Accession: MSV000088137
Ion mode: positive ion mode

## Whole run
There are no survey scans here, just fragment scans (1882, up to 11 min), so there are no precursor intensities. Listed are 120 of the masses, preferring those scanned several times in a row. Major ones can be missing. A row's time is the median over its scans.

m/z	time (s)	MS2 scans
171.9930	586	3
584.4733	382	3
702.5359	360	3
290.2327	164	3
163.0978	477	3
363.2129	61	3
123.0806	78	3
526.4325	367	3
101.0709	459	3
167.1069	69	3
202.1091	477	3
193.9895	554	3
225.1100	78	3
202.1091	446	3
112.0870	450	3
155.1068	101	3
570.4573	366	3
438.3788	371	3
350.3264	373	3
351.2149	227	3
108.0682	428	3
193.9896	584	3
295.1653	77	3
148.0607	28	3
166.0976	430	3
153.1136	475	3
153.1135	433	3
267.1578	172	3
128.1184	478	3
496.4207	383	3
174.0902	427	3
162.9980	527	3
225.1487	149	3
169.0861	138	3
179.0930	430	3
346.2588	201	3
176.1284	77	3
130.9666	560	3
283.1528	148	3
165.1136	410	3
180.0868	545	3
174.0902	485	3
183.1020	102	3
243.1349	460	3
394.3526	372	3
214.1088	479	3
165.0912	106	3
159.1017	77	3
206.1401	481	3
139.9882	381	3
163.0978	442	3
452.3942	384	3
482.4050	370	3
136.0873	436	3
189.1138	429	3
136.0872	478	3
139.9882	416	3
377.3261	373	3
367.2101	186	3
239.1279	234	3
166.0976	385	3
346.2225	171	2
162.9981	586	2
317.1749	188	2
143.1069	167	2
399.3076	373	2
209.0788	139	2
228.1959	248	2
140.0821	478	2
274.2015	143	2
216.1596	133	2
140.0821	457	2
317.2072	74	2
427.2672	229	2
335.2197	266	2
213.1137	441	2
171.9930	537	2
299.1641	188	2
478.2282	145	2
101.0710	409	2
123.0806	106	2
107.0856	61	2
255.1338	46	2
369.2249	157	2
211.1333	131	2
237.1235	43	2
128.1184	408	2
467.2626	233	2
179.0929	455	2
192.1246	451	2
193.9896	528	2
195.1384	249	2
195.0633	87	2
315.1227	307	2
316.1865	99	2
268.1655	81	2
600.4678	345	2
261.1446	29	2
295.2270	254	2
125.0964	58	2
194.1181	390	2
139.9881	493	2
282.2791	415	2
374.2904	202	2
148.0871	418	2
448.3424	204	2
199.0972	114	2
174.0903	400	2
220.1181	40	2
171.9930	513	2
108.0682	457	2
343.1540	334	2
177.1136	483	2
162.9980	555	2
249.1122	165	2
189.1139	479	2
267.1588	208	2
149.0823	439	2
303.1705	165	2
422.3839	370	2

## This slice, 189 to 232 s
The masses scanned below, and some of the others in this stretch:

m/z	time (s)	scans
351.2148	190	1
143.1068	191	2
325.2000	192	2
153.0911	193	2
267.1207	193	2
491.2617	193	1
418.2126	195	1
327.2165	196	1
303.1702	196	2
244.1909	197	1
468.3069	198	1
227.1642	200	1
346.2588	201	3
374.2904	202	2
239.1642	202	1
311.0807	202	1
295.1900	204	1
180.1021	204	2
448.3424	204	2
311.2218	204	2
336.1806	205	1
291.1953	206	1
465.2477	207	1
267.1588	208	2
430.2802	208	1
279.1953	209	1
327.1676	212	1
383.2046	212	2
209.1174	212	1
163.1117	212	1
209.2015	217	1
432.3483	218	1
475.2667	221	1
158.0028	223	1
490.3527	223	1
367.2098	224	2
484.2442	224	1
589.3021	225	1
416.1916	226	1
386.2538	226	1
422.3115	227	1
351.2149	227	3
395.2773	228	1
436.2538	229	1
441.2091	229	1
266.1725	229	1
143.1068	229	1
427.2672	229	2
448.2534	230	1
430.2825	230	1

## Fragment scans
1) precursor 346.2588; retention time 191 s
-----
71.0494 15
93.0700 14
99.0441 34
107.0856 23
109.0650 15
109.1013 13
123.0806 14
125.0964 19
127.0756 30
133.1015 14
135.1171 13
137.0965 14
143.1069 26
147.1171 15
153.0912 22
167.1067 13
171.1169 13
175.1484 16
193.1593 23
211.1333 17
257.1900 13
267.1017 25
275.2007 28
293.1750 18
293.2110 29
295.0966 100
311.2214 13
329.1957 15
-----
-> Ion C18H36NO5+, likely [M+NH4]+ of C18H32O5; structure open.
Annotated peaks: m/z 311.2214 C18H31O4+ (loss of H2O + NH3); m/z 293.2110 C18H29O3+ (loss of 2 H2O + NH3); m/z 275.2007 C18H27O2+; m/z 257.1900 C18H25O+; m/z 175.1484 C13H19+; m/z 171.1169 C13H15+; m/z 167.1067 C10H15O2+; m/z 153.0912 C9H13O2+; m/z 147.1171 C11H15+; m/z 143.1069 C8H15O2+; m/z 137.0965 C9H13O+; m/z 135.1171 C10H15+; m/z 133.1015 C10H13+; m/z 127.0756 C7H11O2+; m/z 125.0964 C8H13O+; m/z 123.0806 C8H11O+; m/z 109.1013 C8H13+; m/z 109.0650 C7H9O+; m/z 107.0856 C8H11+; m/z 99.0441 C5H7O2+; m/z 93.0700 C7H9+; m/z 71.0494 C4H7O+

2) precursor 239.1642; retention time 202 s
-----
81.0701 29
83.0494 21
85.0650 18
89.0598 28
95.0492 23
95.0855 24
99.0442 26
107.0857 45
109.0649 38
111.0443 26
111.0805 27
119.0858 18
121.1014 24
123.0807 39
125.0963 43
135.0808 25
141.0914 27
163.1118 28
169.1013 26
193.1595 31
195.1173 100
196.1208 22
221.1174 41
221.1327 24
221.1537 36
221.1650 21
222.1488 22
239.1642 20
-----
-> Neutral losses: H2O to 221.1537, CH2O2 to 193.1595. Fragments with one fitting formula: 163.1118 C11H15O+, 141.0914 C8H13O2+, 135.0808 C9H11O+, 125.0963 C8H13O+, 123.0807 C8H11O+, 121.1014 C9H13+, 119.0858 C9H11+, 111.0805 C7H11O+, 111.0443 C6H7O2+, 109.0649 C7H9O+, 107.0857 C8H11+, 99.0442 C5H7O2+, 95.0855 C7H11+, 95.0492 C6H7O+, 89.0598 C4H9O2+, 85.0650 C5H9O+, 83.0494 C5H7O+, 81.0701 C6H9+. Often a marker: 89.0598 (polyethylene glycol unit); isomers are possible. Formula: undetermined. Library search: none.

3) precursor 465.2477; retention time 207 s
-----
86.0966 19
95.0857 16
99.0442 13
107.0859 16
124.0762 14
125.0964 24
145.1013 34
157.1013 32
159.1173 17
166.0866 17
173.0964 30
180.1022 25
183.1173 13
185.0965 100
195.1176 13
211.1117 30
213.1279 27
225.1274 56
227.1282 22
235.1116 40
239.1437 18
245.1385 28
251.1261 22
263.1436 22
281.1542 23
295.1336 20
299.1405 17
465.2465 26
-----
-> Fragments with one fitting formula: 159.1173 C12H15+, 157.1013 C12H13+, 145.1013 C11H13+, 125.0964 C8H13O+, 124.0762 C7H10NO+, 107.0859 C8H11+, 99.0442 C5H7O2+, 95.0857 C7H11+, 86.0966 C5H12N+. Often a marker: 86.0966 (leucine or isoleucine immonium); isomers are possible. Formula: undetermined. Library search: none.

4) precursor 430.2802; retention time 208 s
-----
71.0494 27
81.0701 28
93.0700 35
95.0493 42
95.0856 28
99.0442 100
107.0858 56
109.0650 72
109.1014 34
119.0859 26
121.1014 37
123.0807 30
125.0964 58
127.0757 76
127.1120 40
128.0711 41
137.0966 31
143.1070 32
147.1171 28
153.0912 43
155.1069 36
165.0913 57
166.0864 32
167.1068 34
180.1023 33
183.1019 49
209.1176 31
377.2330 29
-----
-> Tentative formulas, best first: C22H40NO7+, score 0.88. If C22H40NO7+: fragments: 377.2330 C22H33O5+, 209.1176 C12H17O3+, 183.1019 C10H15O3+, 180.1023 C10H14NO2+, 167.1068 C10H15O2+, 166.0864 C9H12NO2+, 165.0913 C10H13O2+, 155.1069 C9H15O2+, 153.0912 C9H13O2+, 147.1171 C11H15+, 143.1070 C8H15O2+, 137.0966 C9H13O+, 127.1120 C8H15O+, 127.0757 C7H11O2+, 125.0964 C8H13O+, 123.0807 C8H11O+, 121.1014 C9H13+, 119.0859 C9H11+, 109.1014 C8H13+, 109.0650 C7H9O+, 107.0858 C8H11+, 99.0442 C5H7O2+, 95.0856 C7H11+, 95.0493 C6H7O+, 93.0700 C7H9+, 81.0701 C6H9+, 71.0494 C4H7O+. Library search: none.

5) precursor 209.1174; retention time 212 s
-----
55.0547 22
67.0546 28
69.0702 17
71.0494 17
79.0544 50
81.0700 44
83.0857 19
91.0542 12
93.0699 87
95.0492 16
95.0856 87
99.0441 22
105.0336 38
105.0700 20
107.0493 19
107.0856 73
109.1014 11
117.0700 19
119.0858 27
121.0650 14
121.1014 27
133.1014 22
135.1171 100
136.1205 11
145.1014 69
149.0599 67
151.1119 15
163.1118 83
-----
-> Neutral losses: CH2O2 to 163.1118, CH2O2 + H2O to 145.1014, C2H2O3 to 135.1171. Fragments with one fitting formula: 163.1118 C11H15O+, 151.1119 C10H15O+, 145.1014 C11H13+, 135.1171 C10H15+, 133.1014 C10H13+, 121.1014 C9H13+, 121.0650 C8H9O+, 119.0858 C9H11+, 117.0700 C9H9+, 109.1014 C8H13+, 107.0856 C8H11+, 107.0493 C7H7O+, 105.0700 C8H9+, 99.0441 C5H7O2+, 95.0856 C7H11+, 95.0492 C6H7O+, 93.0699 C7H9+, 91.0542 C7H7+, 83.0857 C6H11+, 81.0700 C6H9+, 79.0544 C6H7+, 71.0494 C4H7O+, 69.0702 C5H9+, 67.0546 C5H7+, 55.0547 C4H7+. Formula: undetermined. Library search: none.

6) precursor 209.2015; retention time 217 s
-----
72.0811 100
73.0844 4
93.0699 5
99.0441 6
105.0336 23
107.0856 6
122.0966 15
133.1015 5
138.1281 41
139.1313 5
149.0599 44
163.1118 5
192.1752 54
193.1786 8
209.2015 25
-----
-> Best ion formula, uncertain: C13H25N2+.
Annotated peaks: m/z 209.2015 C13H25N2+ (precursor); m/z 192.1752 C13H22N+ (loss of NH3); m/z 138.1281 C9H16N+ (loss of C4H9N); m/z 122.0966 C8H12N+ (loss of C5H13N); m/z 107.0856 C8H11+; m/z 93.0699 C7H9+; m/z 72.0811 C4H10N+

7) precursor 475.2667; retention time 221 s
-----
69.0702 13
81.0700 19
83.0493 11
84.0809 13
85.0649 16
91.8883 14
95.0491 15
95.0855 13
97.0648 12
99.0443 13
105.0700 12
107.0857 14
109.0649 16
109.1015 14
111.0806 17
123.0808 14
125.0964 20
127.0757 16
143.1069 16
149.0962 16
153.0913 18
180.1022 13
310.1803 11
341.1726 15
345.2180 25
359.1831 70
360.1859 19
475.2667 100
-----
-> Fragments with one fitting formula: 149.0962 C10H13O+, 143.1069 C8H15O2+, 127.0757 C7H11O2+, 125.0964 C8H13O+, 123.0808 C8H11O+, 111.0806 C7H11O+, 109.1015 C8H13+, 109.0649 C7H9O+, 107.0857 C8H11+, 105.0700 C8H9+, 99.0443 C5H7O2+, 97.0648 C6H9O+, 95.0855 C7H11+, 95.0491 C6H7O+, 85.0649 C5H9O+, 84.0809 C5H10N+, 83.0493 C5H7O+, 81.0700 C6H9+, 69.0702 C5H9+. Often a marker: 84.0809 (lysine or pipecolate immonium); isomers are possible. Formula: undetermined. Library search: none.

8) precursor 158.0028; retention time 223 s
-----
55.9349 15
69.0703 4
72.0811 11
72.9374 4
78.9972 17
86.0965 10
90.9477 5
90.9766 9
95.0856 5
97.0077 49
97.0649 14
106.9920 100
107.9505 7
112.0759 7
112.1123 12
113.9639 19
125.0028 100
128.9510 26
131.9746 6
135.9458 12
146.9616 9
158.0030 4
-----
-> Formula: undetermined. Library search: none.

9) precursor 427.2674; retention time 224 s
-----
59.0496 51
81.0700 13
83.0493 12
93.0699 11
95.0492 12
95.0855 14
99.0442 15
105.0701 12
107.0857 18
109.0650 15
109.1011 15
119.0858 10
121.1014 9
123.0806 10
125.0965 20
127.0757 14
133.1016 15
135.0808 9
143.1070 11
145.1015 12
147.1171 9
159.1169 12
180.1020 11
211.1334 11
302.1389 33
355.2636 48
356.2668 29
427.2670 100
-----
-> Likely the lipid MG 18:1;O3 (C21H40O7, [M+Na]+). This ion alone may not settle the call.
Annotated peaks: m/z 427.2670 C21H40NaO7+ (precursor); m/z 211.1334 C12H19O3+; m/z 159.1169 C12H15+; m/z 147.1171 C11H15+; m/z 145.1015 C11H13+; m/z 143.1070 C8H15O2+; m/z 135.0808 C9H11O+; m/z 133.1016 C10H13+; m/z 127.0757 C7H11O2+; m/z 125.0965 C8H13O+; m/z 123.0806 C8H11O+; m/z 121.1014 C9H13+; m/z 119.0858 C9H11+; m/z 109.1011 C8H13+; m/z 109.0650 C7H9O+; m/z 107.0857 C8H11+; m/z 105.0701 C8H9+; m/z 99.0442 C5H7O2+; m/z 95.0855 C7H11+; m/z 95.0492 C6H7O+; m/z 93.0699 C7H9+; m/z 83.0493 C5H7O+; m/z 81.0700 C6H9+; m/z 59.0496 C3H7O+

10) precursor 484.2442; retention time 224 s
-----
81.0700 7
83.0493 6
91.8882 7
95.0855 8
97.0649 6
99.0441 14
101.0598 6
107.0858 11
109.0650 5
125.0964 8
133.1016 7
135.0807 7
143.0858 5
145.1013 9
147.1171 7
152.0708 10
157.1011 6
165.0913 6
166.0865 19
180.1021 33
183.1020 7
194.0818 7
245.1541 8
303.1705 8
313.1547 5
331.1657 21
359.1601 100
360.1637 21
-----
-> Best ion formula, uncertain: C26H34N3O6+.
Annotated peaks: m/z 359.1601 C19H23N2O5+; m/z 331.1657 C18H23N2O4+; m/z 313.1547 C18H21N2O3+; m/z 303.1705 C17H23N2O3+; m/z 245.1541 C16H21O2+; m/z 194.0818 C10H12NO3+; m/z 183.1020 C10H15O3+; m/z 180.1021 C10H14NO2+; m/z 166.0865 C9H12NO2+; m/z 165.0913 C10H13O2+; m/z 157.1011 C12H13+; m/z 152.0708 C8H10NO2+; m/z 147.1171 C11H15+; m/z 145.1013 C11H13+; m/z 143.0858 C11H11+; m/z 135.0807 C9H11O+; m/z 133.1016 C10H13+; m/z 125.0964 C8H13O+; m/z 109.0650 C7H9O+; m/z 107.0858 C8H11+; m/z 101.0598 C5H9O2+; m/z 99.0441 C5H7O2+; m/z 97.0649 C6H9O+; m/z 95.0855 C7H11+; m/z 83.0493 C5H7O+; m/z 81.0700 C6H9+

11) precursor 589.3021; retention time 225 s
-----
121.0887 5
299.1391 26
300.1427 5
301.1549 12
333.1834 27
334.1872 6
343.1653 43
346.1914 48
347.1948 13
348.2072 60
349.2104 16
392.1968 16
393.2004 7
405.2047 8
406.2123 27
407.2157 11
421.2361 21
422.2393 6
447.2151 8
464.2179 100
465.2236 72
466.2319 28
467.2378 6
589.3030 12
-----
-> Ion C33H41N4O6+, likely [M+H]+ of C33H40N4O6; structure open. Class: Tetrapyrroles and derivatives.
Possible structures for C33H40N4O6 [M+H]+ (probability): 13% CC=C1C(=CC2=NC(=Cc3[nH]c(CC4NC(=O)C(CC)=C4C)c(C)c3CCC(=O)O)C(CCC(=O)O)=C2C)NC(=O)C1C (in silico); 87% not listed
Annotated peaks: m/z 589.3030 C33H41N4O6+ (precursor); m/z 464.2179 C26H30N3O5+; m/z 406.2123 C24H28N3O3+; m/z 392.1968 C23H26N3O3+; m/z 348.2072 C22H26N3O+; m/z 346.1914 C22H24N3O+; m/z 343.1653 C19H23N2O4+; m/z 333.1834 C21H23N3O+•; m/z 301.1549 C17H21N2O3+; m/z 299.1391 C17H19N2O3+

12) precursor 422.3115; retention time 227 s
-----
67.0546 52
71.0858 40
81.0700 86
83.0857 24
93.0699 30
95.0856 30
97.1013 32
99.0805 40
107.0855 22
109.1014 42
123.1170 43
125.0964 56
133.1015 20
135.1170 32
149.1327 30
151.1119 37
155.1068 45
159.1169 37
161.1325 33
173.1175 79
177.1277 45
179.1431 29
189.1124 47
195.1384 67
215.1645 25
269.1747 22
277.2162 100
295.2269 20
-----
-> Elutes with scan 9, and together they fit one molecule, C21H40O7, as [M+Na]+ there and [M+NH4]+ here. Likely the lipid MG 18:1;O3 (C21H40O7, [M+NH4]+).
Annotated peaks: m/z 295.2269 C18H31O3+; m/z 277.2162 C18H29O2+; m/z 215.1645 C12H23O3+; m/z 195.1384 C12H19O2+; m/z 189.1124 C9H17O4+; m/z 179.1431 C12H19O+; m/z 177.1277 C12H17O+; m/z 173.1175 C9H17O3+; m/z 161.1325 C12H17+; m/z 159.1169 C12H15+; m/z 155.1068 C9H15O2+; m/z 151.1119 C10H15O+; m/z 149.1327 C11H17+; m/z 135.1170 C10H15+; m/z 133.1015 C10H13+; m/z 125.0964 C8H13O+; m/z 123.1170 C9H15+; m/z 109.1014 C8H13+; m/z 107.0855 C8H11+; m/z 99.0805 C6H11O+; m/z 97.1013 C7H13+; m/z 95.0856 C7H11+; m/z 93.0699 C7H9+; m/z 83.0857 C6H11+; m/z 81.0700 C6H9+; m/z 71.0858 C5H11+; m/z 67.0546 C5H7+

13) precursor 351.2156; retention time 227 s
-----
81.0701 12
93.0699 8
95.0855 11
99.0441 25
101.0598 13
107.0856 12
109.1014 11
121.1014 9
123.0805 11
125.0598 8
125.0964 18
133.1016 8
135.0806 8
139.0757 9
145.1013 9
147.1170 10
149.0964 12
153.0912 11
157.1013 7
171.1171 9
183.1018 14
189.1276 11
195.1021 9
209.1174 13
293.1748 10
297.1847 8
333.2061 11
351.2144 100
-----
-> Neutral losses: H2O to 333.2061, 3 H2O to 297.1847. Tentative formulas, best first: C20H31O5+, score 0.88. If C20H31O5+: assigned product ions: 333.2061 C20H29O4+, 297.1847 C20H25O2+, 293.1748 C17H25O4+, 209.1174 C12H17O3+, 195.1021 C11H15O3+, 189.1276 C13H17O+, 183.1018 C10H15O3+, 171.1171 C13H15+, 157.1013 C12H13+, 153.0912 C9H13O2+, 149.0964 C10H13O+, 147.1170 C11H15+, 145.1013 C11H13+, 139.0757 C8H11O2+, 135.0806 C9H11O+, 133.1016 C10H13+, 125.0964 C8H13O+, 125.0598 C7H9O2+, 123.0805 C8H11O+, 121.1014 C9H13+, 109.1014 C8H13+, 107.0856 C8H11+, 101.0598 C5H9O2+, 99.0441 C5H7O2+, 95.0855 C7H11+, 93.0699 C7H9+, 81.0701 C6H9+. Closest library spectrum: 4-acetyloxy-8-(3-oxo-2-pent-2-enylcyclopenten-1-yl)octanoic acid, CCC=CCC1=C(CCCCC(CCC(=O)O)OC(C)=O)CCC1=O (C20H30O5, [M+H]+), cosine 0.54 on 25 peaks; too weak to name it. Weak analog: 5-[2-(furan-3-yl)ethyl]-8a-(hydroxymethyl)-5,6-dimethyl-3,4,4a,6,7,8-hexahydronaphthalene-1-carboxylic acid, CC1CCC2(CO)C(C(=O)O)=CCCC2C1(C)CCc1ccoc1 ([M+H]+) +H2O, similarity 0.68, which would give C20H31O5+.

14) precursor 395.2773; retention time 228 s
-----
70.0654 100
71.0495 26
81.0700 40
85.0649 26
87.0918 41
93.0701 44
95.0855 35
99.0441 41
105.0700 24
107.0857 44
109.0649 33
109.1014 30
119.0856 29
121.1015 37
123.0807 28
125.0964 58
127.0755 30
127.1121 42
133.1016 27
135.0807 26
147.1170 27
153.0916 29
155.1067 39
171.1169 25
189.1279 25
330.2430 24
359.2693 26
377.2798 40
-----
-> Fragments with one fitting formula: 171.1169 C13H15+, 155.1067 C9H15O2+, 153.0916 C9H13O2+, 147.1170 C11H15+, 135.0807 C9H11O+, 133.1016 C10H13+, 127.1121 C8H15O+, 127.0755 C7H11O2+, 125.0964 C8H13O+, 123.0807 C8H11O+, 121.1015 C9H13+, 119.0856 C9H11+, 109.1014 C8H13+, 109.0649 C7H9O+, 107.0857 C8H11+, 105.0700 C8H9+, 99.0441 C5H7O2+, 95.0855 C7H11+, 93.0701 C7H9+, 87.0918 C4H11N2+, 85.0649 C5H9O+, 81.0700 C6H9+, 71.0495 C4H7O+, 70.0654 C4H8N+. Often a marker: 70.0654 (proline immonium); isomers are possible. Tentative formulas, best first: C19H35N6O3+, score 0.08. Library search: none.

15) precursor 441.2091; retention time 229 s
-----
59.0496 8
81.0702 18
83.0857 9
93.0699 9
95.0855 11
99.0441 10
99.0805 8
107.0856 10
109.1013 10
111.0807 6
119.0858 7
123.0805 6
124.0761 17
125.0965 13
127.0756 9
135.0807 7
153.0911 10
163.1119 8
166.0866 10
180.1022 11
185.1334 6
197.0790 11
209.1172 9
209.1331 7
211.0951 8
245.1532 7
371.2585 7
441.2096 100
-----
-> Ion C20H34NaO9+, likely [M+Na]+ of C20H34O9; structure open. A better scan would help confirm this.
Annotated peaks: m/z 441.2096 C20H34NaO9+ (precursor); m/z 211.0951 C9H16NaO4+; m/z 209.1331 C16H17+; m/z 209.1172 C12H17O3+; m/z 197.0790 C8H14NaO4+; m/z 185.1334 C14H17+; m/z 163.1119 C11H15O+; m/z 153.0911 C9H13O2+; m/z 135.0807 C9H11O+; m/z 127.0756 C7H11O2+; m/z 125.0965 C8H13O+; m/z 123.0805 C8H11O+; m/z 119.0858 C9H11+; m/z 111.0807 C7H11O+; m/z 109.1013 C8H13+; m/z 107.0856 C8H11+; m/z 99.0805 C6H11O+; m/z 99.0441 C5H7O2+; m/z 95.0855 C7H11+; m/z 93.0699 C7H9+; m/z 83.0857 C6H11+; m/z 81.0702 C6H9+; m/z 59.0496 C3H7O+

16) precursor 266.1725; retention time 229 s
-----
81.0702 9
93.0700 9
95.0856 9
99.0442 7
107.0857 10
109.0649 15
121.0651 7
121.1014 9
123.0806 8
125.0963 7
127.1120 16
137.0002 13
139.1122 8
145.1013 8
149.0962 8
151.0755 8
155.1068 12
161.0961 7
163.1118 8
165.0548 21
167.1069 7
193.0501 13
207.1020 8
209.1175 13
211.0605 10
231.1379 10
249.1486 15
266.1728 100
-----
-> Fragments with one fitting formula: 155.1068 C9H15O2+, 139.1122 C9H15O+, 127.1120 C8H15O+, 125.0963 C8H13O+, 99.0442 C5H7O2+, 95.0856 C7H11+, 81.0702 C6H9+. Formula: undetermined. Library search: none.

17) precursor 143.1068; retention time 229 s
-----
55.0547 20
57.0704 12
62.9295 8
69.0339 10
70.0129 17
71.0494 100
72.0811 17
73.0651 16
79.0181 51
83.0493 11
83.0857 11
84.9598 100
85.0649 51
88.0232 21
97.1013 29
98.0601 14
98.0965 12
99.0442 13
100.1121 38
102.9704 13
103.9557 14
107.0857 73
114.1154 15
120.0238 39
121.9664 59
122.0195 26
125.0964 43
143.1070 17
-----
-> Best ion formula, uncertain: C8H15O2+. Some main peaks are unassigned, so the spectrum may be mixed.

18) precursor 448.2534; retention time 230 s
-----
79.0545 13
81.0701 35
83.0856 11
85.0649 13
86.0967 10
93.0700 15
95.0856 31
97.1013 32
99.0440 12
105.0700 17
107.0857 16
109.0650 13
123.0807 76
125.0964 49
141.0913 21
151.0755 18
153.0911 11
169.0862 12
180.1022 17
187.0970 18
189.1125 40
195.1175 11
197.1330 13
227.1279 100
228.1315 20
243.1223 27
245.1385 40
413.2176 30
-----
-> Best ion formula, uncertain: C21H38NO9+.
Annotated peaks: m/z 413.2176 C21H33O8+ (loss of H2O + NH3); m/z 245.1385 C12H21O5+; m/z 243.1223 C12H19O5+; m/z 227.1279 C12H19O4+; m/z 197.1330 C15H17+; m/z 195.1175 C15H15+; m/z 189.1125 C9H17O4+; m/z 187.0970 C9H15O4+; m/z 180.1022 C10H14NO2+; m/z 169.0862 C9H13O3+; m/z 153.0911 C9H13O2+; m/z 151.0755 C9H11O2+; m/z 141.0913 C8H13O2+; m/z 125.0964 C8H13O+; m/z 123.0807 C8H11O+; m/z 109.0650 C7H9O+; m/z 107.0857 C8H11+; m/z 105.0700 C8H9+; m/z 99.0440 C5H7O2+; m/z 97.1013 C7H13+; m/z 95.0856 C7H11+; m/z 93.0700 C7H9+; m/z 85.0649 C5H9O+; m/z 83.0856 C6H11+; m/z 81.0701 C6H9+; m/z 79.0545 C6H7+

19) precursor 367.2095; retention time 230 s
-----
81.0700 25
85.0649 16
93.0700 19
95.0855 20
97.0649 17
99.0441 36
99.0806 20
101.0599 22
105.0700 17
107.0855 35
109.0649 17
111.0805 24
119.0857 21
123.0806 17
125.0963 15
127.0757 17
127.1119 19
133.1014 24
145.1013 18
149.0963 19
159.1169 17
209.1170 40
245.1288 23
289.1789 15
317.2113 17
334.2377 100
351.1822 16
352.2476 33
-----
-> Fragments with one fitting formula: 159.1169 C12H15+, 149.0963 C10H13O+, 145.1013 C11H13+, 133.1014 C10H13+, 127.1119 C8H15O+, 127.0757 C7H11O2+, 125.0963 C8H13O+, 123.0806 C8H11O+, 119.0857 C9H11+, 111.0805 C7H11O+, 109.0649 C7H9O+, 107.0855 C8H11+, 105.0700 C8H9+, 101.0599 C5H9O2+, 99.0806 C6H11O+, 99.0441 C5H7O2+, 97.0649 C6H9O+, 95.0855 C7H11+, 93.0700 C7H9+, 85.0649 C5H9O+, 81.0700 C6H9+. Formula: undetermined. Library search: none.

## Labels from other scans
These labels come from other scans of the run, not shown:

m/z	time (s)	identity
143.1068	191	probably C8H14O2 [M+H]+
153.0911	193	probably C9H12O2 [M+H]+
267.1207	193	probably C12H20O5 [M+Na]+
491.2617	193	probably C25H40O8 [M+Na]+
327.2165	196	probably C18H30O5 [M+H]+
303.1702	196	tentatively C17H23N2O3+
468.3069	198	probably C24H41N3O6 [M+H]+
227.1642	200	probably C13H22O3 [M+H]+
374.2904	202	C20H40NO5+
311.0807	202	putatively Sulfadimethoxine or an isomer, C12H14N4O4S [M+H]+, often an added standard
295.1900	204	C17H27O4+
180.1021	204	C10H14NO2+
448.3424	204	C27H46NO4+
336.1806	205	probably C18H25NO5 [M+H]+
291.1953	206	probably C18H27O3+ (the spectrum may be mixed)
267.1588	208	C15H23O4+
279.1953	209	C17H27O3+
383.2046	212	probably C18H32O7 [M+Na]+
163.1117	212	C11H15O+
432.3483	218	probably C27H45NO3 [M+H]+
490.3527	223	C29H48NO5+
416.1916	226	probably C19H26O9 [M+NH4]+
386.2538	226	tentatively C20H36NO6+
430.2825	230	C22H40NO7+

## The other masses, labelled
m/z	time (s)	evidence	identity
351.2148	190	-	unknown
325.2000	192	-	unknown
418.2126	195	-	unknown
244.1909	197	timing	probably [M+NH4]+ of the molecule that gives 227.1642 (C13H22O3)
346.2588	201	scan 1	probably C18H32O5 [M+NH4]+
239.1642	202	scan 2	unknown
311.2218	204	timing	probably [M+H-H2O]+ of the molecule that gives 346.2588 (C18H32O5)
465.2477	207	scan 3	unknown
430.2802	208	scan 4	unknown
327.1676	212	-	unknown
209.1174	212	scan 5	unknown
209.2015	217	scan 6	tentatively C13H25N2+
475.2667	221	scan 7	unknown
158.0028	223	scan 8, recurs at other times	unknown (perhaps background, or a peak's tail)
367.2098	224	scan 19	unknown
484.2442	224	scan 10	tentatively C26H34N3O6+
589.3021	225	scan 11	probably C33H40N4O6 [M+H]+
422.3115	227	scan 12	likely MG 18:1;O3, C21H40O7 [M+NH4]+
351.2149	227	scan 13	unknown
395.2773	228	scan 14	unknown
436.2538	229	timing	probably [M+NH4]+ of the molecule that gives 441.2091 (C20H34O9)
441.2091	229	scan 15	probably C20H34O9 [M+Na]+
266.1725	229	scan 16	unknown
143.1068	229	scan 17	tentatively C8H15O2+ (the spectrum may be mixed)
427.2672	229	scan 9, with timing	probably [M+Na]+ of the molecule that gives 422.3115 (likely MG 18:1;O3)
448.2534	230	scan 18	tentatively C21H38NO9+

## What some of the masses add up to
- At 200 s, 2 masses probably come from one molecule, C13H22O3: 227.1642 [M+H]+ and 244.1909 [M+NH4]+.
- At 201 s, 2 masses probably come from one molecule, C18H32O5: 346.2588 [M+NH4]+ and 311.2218 [M+H-H2O]+.
- At 227 s, 2 masses probably come from one molecule, likely MG 18:1;O3 (C21H40O7): 422.3115 [M+NH4]+ and 427.2672 [M+Na]+.
- At 229 s, 2 masses probably come from one molecule, C20H34O9: 441.2091 [M+Na]+ and 436.2538 [M+NH4]+.